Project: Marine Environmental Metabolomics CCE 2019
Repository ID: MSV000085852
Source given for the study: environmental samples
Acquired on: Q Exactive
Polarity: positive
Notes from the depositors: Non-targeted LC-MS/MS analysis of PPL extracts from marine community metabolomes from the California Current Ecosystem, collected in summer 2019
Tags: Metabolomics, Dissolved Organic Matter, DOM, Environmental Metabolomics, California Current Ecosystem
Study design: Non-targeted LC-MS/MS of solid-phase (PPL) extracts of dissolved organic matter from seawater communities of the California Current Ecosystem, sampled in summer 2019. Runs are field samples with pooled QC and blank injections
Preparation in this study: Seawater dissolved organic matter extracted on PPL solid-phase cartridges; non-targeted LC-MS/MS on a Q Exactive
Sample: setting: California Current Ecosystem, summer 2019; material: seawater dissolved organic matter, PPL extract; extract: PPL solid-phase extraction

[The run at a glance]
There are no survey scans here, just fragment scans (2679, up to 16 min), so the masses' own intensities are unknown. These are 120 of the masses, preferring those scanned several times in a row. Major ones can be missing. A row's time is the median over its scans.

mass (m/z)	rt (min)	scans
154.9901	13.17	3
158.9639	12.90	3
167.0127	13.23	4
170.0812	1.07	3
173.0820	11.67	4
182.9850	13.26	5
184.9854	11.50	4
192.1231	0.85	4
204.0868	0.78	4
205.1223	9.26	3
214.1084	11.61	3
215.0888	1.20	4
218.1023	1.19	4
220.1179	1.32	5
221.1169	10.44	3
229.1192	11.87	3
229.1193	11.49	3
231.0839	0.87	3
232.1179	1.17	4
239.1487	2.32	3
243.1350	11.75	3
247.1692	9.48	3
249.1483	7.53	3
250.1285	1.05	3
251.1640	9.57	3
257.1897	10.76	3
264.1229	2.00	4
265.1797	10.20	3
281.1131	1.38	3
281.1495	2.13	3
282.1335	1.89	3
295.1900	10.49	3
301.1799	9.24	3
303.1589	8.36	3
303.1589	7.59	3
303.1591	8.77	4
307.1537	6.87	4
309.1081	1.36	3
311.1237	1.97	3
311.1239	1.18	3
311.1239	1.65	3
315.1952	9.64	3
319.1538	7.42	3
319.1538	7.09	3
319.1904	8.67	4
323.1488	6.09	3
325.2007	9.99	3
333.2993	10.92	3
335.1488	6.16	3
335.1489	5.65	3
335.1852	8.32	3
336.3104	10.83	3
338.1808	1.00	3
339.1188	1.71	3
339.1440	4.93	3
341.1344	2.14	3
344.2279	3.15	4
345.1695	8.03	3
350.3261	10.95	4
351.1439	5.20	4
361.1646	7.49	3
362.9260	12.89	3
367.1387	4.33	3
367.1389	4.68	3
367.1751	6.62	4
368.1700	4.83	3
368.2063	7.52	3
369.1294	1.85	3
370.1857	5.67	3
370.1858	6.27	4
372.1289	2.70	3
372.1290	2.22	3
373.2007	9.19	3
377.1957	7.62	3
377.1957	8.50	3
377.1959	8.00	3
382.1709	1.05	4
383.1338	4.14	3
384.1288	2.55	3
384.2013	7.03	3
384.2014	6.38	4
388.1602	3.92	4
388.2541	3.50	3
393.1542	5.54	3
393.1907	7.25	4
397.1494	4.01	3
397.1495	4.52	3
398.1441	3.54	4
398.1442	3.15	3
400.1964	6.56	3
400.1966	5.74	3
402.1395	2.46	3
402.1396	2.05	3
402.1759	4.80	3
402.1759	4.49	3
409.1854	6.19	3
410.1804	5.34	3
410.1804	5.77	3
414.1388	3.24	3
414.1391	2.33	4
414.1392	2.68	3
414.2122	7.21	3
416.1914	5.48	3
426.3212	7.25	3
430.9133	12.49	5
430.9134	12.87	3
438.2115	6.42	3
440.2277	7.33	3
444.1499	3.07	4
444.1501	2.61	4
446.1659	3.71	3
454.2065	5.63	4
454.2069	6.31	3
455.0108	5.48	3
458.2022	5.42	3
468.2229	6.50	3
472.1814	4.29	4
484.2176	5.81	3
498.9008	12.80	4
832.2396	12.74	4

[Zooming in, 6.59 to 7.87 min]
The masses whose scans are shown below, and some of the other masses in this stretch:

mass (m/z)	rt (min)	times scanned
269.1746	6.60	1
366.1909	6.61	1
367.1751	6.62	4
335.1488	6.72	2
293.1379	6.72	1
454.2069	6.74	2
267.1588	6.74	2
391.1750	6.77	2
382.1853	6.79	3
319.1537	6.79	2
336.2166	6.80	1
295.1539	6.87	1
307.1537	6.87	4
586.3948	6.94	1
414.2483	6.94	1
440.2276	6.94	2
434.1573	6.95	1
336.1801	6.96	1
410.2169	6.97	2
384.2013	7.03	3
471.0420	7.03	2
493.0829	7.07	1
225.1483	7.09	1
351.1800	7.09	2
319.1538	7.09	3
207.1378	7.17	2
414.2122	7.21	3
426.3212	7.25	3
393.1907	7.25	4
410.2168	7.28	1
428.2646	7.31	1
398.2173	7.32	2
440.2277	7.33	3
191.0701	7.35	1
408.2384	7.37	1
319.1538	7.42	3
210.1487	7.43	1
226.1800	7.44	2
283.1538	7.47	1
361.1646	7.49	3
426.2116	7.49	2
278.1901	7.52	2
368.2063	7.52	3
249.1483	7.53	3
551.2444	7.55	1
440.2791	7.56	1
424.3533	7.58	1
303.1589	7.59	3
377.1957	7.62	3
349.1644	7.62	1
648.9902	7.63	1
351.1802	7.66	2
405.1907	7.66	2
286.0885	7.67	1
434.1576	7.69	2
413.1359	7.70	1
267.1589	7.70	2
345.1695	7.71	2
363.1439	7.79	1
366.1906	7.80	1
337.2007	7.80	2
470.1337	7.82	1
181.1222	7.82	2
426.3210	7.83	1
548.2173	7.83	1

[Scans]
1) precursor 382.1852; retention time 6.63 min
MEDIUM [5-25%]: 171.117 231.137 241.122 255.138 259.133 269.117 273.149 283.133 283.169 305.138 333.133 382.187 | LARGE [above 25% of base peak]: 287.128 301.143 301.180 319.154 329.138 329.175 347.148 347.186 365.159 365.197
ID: Ion C19H28NO7+, likely [M+NH4]+ of C19H24O7; structure open.

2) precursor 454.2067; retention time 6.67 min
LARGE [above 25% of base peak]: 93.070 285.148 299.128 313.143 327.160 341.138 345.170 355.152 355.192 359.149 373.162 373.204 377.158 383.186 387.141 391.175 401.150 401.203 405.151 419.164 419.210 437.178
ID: The ion is C22H32NO9+. A better scan would help confirm this.

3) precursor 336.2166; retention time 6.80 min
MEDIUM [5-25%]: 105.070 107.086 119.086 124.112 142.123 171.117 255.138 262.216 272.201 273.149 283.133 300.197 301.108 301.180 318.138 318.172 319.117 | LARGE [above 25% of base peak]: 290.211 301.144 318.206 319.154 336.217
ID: The ion is C19H30NO4+. (p = 1.00).
Peak assignments:
  105.070 C8H9+
  107.086 C8H11+
  119.086 C9H11+
  124.112 C8H14N+
  142.123 C8H16NO+
  171.117 C13H15+
  255.138 C17H19O2+
  262.216 C17H28NO+ loss of C2H2O3
  272.201 C18H26NO+ loss of CH2O2 + H2O
  273.149 C17H21O3+
  300.197 C19H26NO2+ loss of 2 H2O
  301.180 C19H25O3+ loss of H2O + NH3
  318.206 C19H28NO3+ loss of H2O
  336.217 C19H30NO4+ precursor

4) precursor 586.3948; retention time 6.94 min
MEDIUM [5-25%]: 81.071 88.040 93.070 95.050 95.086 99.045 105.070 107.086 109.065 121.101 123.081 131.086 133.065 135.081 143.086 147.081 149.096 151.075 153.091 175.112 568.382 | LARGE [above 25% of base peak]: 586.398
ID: Best ion formula, uncertain: C31H56NO9+. A better scan would help confirm this. (p = 0.71).
Peak assignments:
  81.071 C6H9+
  88.040 C3H6NO2+
  93.070 C7H9+
  95.050 C6H7O+
  95.086 C7H11+
  99.045 C5H7O2+
  105.070 C8H9+
  107.086 C8H11+
  109.065 C7H9O+
  123.081 C8H11O+
  131.086 C10H11+
  133.065 C9H9O+
  135.081 C9H11O+
  143.086 C11H11+
  147.081 C10H11O+
  149.096 C10H13O+
  151.075 C9H11O2+
  153.091 C9H13O2+
  175.112 C12H15O+
  586.398 C31H56NO9+ precursor

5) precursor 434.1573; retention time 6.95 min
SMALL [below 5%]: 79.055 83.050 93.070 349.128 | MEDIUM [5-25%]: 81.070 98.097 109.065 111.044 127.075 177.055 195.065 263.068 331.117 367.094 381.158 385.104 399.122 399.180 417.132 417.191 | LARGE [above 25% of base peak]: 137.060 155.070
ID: Ion C19H29ClNO8+, likely [M+NH4]+ of C19H25ClO8; structure open. (p = 0.90).
Peak assignments:
  79.055 C6H7+
  81.070 C6H9+
  83.050 C5H7O+
  93.070 C7H9+
  109.065 C7H9O+
  111.044 C6H7O2+
  127.075 C7H11O2+
  137.060 C8H9O2+
  155.070 C8H11O3+
  177.055 C10H9O3+
  195.065 C10H11O4+
  263.068 C11H16ClO5+
  331.117 C12H24ClO8+
  399.122 C19H24ClO7+ loss of H2O + NH3
  417.132 C19H26ClO8+ loss of NH3

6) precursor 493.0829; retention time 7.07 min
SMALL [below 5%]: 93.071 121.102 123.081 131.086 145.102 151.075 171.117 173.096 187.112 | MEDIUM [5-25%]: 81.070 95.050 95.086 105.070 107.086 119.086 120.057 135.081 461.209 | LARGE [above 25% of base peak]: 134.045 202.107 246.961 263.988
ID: Fragments with one fitting formula: 135.081 C9H11O+, 119.086 C9H11+, 107.086 C8H11+, 105.070 C8H9+, 95.086 C7H11+, 95.050 C6H7O+, 81.070 C6H9+. Formula: undetermined. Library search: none.

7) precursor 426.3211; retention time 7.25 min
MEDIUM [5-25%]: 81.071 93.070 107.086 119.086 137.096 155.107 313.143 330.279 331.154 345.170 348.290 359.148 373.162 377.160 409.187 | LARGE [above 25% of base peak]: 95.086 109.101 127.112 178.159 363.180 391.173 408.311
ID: The ion is C24H44NO5+. (p = 0.99).
Peak assignments:
  81.071 C6H9+
  93.070 C7H9+
  95.086 C7H11+
  107.086 C8H11+
  109.101 C8H13+
  119.086 C9H11+
  127.112 C8H15O+
  137.096 C9H13O+
  155.107 C9H15O2+
  178.159 C12H20N+
  330.279 C22H36NO+
  348.290 C22H38NO2+ loss of C2H6O3
  408.311 C24H42NO4+ loss of H2O

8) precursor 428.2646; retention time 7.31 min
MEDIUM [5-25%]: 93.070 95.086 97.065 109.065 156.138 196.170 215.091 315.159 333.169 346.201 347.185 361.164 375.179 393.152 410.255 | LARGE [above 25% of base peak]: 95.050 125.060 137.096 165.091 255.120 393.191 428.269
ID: Mass differences fit H2O to 410.255. Fragments with one fitting formula: 156.138 C9H18NO+, 137.096 C9H13O+, 125.060 C7H9O2+, 109.065 C7H9O+, 97.065 C6H9O+, 95.086 C7H11+, 95.050 C6H7O+, 93.070 C7H9+. Formula: undetermined. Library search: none.

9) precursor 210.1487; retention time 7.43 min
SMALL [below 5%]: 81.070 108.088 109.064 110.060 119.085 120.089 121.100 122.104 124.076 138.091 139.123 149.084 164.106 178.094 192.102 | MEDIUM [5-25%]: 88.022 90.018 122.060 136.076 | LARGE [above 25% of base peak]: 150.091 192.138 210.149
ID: Ion C12H20NO2+, likely [M+H]+ of C12H19NO2; structure open. (p = 0.95).
Peak assignments:
  122.060 C7H8NO+ loss of C5H12O
  136.076 C8H10NO+ loss of C4H10O
  150.091 C9H12NO+ loss of C3H8O
  192.138 C12H18NO+ loss of H2O
  210.149 C12H20NO2+ precursor

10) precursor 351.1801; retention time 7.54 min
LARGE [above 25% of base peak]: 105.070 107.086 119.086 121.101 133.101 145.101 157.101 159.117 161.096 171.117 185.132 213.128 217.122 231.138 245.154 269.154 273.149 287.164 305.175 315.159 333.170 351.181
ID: Ion C19H27O6+, likely [M+H]+ of C19H26O6; structure open. (p = 0.89).
Peak assignments:
  105.070 C8H9+
  107.086 C8H11+
  119.086 C9H11+
  171.117 C13H15+
  185.132 C14H17+
  213.128 C15H17O+
  217.122 C14H17O2+
  231.138 C15H19O2+
  245.154 C16H21O2+
  269.154 C18H21O2+
  273.149 C17H21O3+ loss of C2H6O3
  287.164 C18H23O3+ loss of CH2O2 + H2O
  305.175 C18H25O4+ loss of CH2O2
  333.170 C19H25O5+ loss of H2O
  351.181 C19H27O6+ precursor

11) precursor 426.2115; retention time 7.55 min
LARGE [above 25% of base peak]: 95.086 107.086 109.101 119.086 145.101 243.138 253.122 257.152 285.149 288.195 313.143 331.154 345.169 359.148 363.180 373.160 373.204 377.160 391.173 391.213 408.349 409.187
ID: The ion is C21H32NO8+. (p = 1.00).
Peak assignments:
  95.086 C7H11+
  107.086 C8H11+
  109.101 C8H13+
  119.086 C9H11+
  243.138 C16H19O2+
  285.149 C18H21O3+
  331.154 C19H23O5+
  345.169 C20H25O5+
  377.160 C20H25O7+
  409.187 C21H29O8+ loss of NH3

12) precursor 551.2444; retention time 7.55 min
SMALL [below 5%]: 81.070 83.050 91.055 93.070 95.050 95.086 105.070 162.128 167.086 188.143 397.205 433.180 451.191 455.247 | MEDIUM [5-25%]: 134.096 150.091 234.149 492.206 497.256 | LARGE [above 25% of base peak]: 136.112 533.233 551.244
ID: Fragments with one fitting formula: 136.112 C9H14N+, 134.096 C9H12N+, 105.070 C8H9+, 95.086 C7H11+, 95.050 C6H7O+, 93.070 C7H9+, 91.055 C7H7+, 83.050 C5H7O+, 81.070 C6H9+. Formula: undetermined. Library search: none.

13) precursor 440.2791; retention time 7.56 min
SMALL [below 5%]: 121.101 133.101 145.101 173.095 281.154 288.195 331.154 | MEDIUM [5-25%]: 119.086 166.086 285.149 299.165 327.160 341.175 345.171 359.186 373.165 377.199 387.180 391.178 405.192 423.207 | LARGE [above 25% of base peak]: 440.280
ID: Fragments with one fitting formula: 119.086 C9H11+. Formula: undetermined. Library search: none.

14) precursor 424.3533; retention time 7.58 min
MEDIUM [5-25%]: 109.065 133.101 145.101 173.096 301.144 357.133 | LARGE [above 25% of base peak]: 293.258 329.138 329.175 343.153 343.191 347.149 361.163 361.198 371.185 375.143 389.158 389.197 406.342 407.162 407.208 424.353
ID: The ion is C24H46N3O3+. A better scan would help confirm this. Some main peaks are unassigned, so the spectrum may be mixed.

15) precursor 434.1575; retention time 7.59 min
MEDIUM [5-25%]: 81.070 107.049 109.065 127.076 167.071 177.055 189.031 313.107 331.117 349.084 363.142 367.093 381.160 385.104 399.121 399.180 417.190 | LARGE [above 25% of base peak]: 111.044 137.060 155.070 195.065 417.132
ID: Ion C19H29ClNO8+, likely [M+NH4]+ of C19H25ClO8; structure open. (p = 0.90).
Peak assignments:
  81.070 C6H9+
  107.049 C7H7O+
  109.065 C7H9O+
  111.044 C6H7O2+
  127.076 C7H11O2+
  137.060 C8H9O2+
  155.070 C8H11O3+
  167.071 C9H11O3+
  177.055 C10H9O3+
  189.031 C8H10ClO3+
  195.065 C10H11O4+
  331.117 C12H24ClO8+
  349.084 C18H18ClO5+
  399.121 C19H24ClO7+ loss of H2O + NH3
  417.132 C19H26ClO8+ loss of NH3

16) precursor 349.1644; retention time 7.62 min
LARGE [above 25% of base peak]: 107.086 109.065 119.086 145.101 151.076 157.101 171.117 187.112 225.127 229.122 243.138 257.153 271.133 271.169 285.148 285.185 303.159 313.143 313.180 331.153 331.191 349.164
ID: The ion is C19H25O6+. (p = 1.00).
Peak assignments:
  107.086 C8H11+
  109.065 C7H9O+
  119.086 C9H11+
  151.076 C9H11O2+
  171.117 C13H15+
  187.112 C13H15O+
  229.122 C15H17O2+
  243.138 C16H19O2+
  257.153 C17H21O2+ loss of C2H4O4
  271.133 C17H19O3+ loss of C2H6O3
  271.169 C18H23O2+ loss of CH2O4
  285.148 C18H21O3+ loss of CH2O2 + H2O
  303.159 C18H23O4+ loss of CH2O2
  349.164 C19H25O6+ precursor

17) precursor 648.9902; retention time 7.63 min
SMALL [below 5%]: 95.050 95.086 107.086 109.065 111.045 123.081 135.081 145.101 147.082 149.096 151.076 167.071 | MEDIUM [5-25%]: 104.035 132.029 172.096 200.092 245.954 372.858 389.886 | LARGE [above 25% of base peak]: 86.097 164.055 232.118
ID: Fragments with one fitting formula: 104.035 C3H6NO3+, 86.097 C5H12N+. Possible markers: 86.097 (leucine or isoleucine immonium). Formula: undetermined. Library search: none.

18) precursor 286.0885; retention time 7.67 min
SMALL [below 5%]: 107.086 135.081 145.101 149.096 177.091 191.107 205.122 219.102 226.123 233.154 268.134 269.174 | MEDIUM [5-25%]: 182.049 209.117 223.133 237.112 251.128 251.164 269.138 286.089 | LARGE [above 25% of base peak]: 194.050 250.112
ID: Best ion formula, uncertain: C11H17ClN5S+. (p = 0.86).
Peak assignments:
  194.050 C7H8N5S+ loss of C4H9Cl
  250.112 C11H16N5S+ loss of HCl
  286.089 C11H17ClN5S+ precursor

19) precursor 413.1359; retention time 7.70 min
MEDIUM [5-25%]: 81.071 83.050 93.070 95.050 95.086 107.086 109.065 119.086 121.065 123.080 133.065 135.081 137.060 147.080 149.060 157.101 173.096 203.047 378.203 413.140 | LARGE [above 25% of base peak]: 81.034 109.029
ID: Tentative formulas, best first: C19H26O8P+, score 0.77; C24H22NaO5+, score 0.19. The first would be C19H25O8P as [M+H]+. If C19H26O8P+: assigned product ions: 203.047 C8H12O4P+, 149.060 C9H9O2+, 147.080 C10H11O+, 137.060 C8H9O2+, 135.081 C9H11O+, 133.065 C9H9O+, 123.080 C8H11O+, 121.065 C8H9O+, 119.086 C9H11+, 109.065 C7H9O+, 109.029 C6H5O2+, 107.086 C8H11+, 95.086 C7H11+, 95.050 C6H7O+, 93.070 C7H9+, 83.050 C5H7O+, 81.071 C6H9+, 81.034 C5H5O+. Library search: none.

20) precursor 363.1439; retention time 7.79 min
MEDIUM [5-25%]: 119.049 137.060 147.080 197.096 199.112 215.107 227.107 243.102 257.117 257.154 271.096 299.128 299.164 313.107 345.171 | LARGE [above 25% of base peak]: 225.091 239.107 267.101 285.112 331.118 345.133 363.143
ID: Ion C19H23O7+, likely [M+H]+ of C19H22O7; structure open. (p = 0.97).
Peak assignments:
  119.049 C8H7O+
  137.060 C8H9O2+
  147.080 C10H11O+
  197.096 C14H13O+
  199.112 C14H15O+
  215.107 C14H15O2+
  225.091 C15H13O2+
  227.107 C15H15O2+
  239.107 C16H15O2+
  243.102 C15H15O3+
  257.117 C16H17O3+
  257.154 C17H21O2+
  267.101 C17H15O3+
  271.096 C16H15O4+ loss of C3H8O3
  285.112 C17H17O4+ loss of C2H6O3
  299.128 C18H19O4+ loss of CH2O2 + H2O
  313.107 C18H17O5+
  331.118 C18H19O6+ loss of CH4O
  363.143 C19H23O7+ precursor

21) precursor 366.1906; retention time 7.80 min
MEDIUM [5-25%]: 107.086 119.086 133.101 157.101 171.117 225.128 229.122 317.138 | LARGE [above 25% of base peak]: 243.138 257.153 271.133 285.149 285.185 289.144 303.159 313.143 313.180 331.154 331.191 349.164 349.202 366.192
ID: Ion C19H28NO6+, likely [M+NH4]+ of C19H24O6; structure open. (p = 0.96).
Peak assignments:
  107.086 C8H11+
  119.086 C9H11+
  171.117 C13H15+
  225.128 C16H17O+
  229.122 C15H17O2+
  257.153 C17H21O2+
  271.133 C17H19O3+
  285.149 C18H21O3+
  289.144 C17H21O4+ loss of C2H7NO2
  303.159 C18H23O4+ loss of CH5NO2
  313.143 C19H21O4+ loss of 2 H2O + NH3
  317.138 C18H21O5+
  366.192 C19H28NO6+ precursor

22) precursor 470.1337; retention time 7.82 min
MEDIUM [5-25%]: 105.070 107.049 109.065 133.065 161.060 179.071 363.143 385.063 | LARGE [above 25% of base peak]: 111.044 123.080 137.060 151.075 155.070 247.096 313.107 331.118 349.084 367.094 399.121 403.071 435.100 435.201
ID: Fragments with one fitting formula: 155.070 C8H11O3+, 123.080 C8H11O+, 111.044 C6H7O2+, 109.065 C7H9O+, 107.049 C7H7O+, 105.070 C8H9+. Formula: undetermined. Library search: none.

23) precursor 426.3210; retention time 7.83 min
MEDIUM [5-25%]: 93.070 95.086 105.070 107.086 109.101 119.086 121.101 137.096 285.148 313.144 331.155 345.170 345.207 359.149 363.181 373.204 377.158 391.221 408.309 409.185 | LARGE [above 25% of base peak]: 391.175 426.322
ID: Best ion formula, uncertain: C24H44NO5+.

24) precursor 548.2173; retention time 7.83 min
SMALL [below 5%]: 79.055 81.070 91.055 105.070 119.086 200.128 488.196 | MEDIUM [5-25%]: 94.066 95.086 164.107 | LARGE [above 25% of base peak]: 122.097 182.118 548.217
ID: Tentative formulas, best first: C20H38NO16+, score 0.56; C24H40NO9P2+, score 0.26; C33H30N3O5+, score 0.13. If C20H38NO16+: assigned ions: 182.118 C10H16NO2+, 164.107 C10H14NO+, 95.086 C7H11+. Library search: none.

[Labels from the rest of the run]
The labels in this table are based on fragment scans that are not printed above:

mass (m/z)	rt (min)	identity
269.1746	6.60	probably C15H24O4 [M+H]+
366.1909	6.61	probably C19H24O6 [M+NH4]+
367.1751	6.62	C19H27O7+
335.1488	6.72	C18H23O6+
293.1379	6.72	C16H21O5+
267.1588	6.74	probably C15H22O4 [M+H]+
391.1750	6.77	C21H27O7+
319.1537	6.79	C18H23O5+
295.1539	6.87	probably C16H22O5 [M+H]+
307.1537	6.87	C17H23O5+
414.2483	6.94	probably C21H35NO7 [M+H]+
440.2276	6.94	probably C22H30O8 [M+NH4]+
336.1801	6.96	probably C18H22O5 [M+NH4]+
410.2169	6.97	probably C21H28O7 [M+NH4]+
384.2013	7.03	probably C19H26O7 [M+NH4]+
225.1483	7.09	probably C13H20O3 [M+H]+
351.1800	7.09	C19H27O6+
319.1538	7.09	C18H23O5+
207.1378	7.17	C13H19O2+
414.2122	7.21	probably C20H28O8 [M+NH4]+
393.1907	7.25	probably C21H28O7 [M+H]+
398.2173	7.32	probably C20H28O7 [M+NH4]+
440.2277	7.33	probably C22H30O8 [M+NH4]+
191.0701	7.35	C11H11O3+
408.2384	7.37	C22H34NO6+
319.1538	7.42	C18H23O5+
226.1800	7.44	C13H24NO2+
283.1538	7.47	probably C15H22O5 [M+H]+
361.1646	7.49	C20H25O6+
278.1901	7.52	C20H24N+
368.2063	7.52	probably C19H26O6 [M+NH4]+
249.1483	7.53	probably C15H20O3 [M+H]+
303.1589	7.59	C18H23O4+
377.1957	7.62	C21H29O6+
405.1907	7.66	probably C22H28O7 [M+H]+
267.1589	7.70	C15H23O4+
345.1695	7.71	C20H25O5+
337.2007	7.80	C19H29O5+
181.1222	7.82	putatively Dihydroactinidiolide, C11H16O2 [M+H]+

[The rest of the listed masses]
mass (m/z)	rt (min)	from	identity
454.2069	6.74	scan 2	probably C22H32NO9+
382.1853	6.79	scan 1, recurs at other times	probably C19H24O7 [M+NH4]+ (perhaps background, or a peak's tail)
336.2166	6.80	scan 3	C19H30NO4+
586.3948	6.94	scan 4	tentatively C31H56NO9+
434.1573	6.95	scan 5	probably C19H25ClO8 [M+NH4]+
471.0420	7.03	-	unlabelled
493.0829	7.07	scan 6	unlabelled
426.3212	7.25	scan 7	C24H44NO5+
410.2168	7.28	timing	probably [M+NH4]+ of the molecule that gives 393.1907 (C21H28O7)
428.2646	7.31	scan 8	unlabelled
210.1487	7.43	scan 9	probably C12H19NO2 [M+H]+
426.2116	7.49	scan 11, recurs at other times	C21H32NO8+ (perhaps background, or a peak's tail)
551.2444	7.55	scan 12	unlabelled
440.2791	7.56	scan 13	unlabelled
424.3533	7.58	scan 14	probably C24H46N3O3+ (the spectrum may be mixed)
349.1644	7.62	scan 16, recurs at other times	C19H25O6+ (perhaps background, or a peak's tail)
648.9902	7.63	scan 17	unlabelled
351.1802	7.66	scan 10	probably C19H26O6 [M+H]+
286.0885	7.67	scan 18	tentatively C11H17ClN5S+
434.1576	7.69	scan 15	probably C19H25ClO8 [M+NH4]+
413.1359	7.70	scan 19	unlabelled
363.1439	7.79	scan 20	probably C19H22O7 [M+H]+
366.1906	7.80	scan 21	probably C19H24O6 [M+NH4]+
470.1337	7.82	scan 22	unlabelled
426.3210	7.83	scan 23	tentatively C24H44NO5+
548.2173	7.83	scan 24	unlabelled

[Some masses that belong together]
- At 7.25 min, 2 masses probably come from one molecule, C21H28O7: 393.1907 [M+H]+ and 410.2168 [M+NH4]+.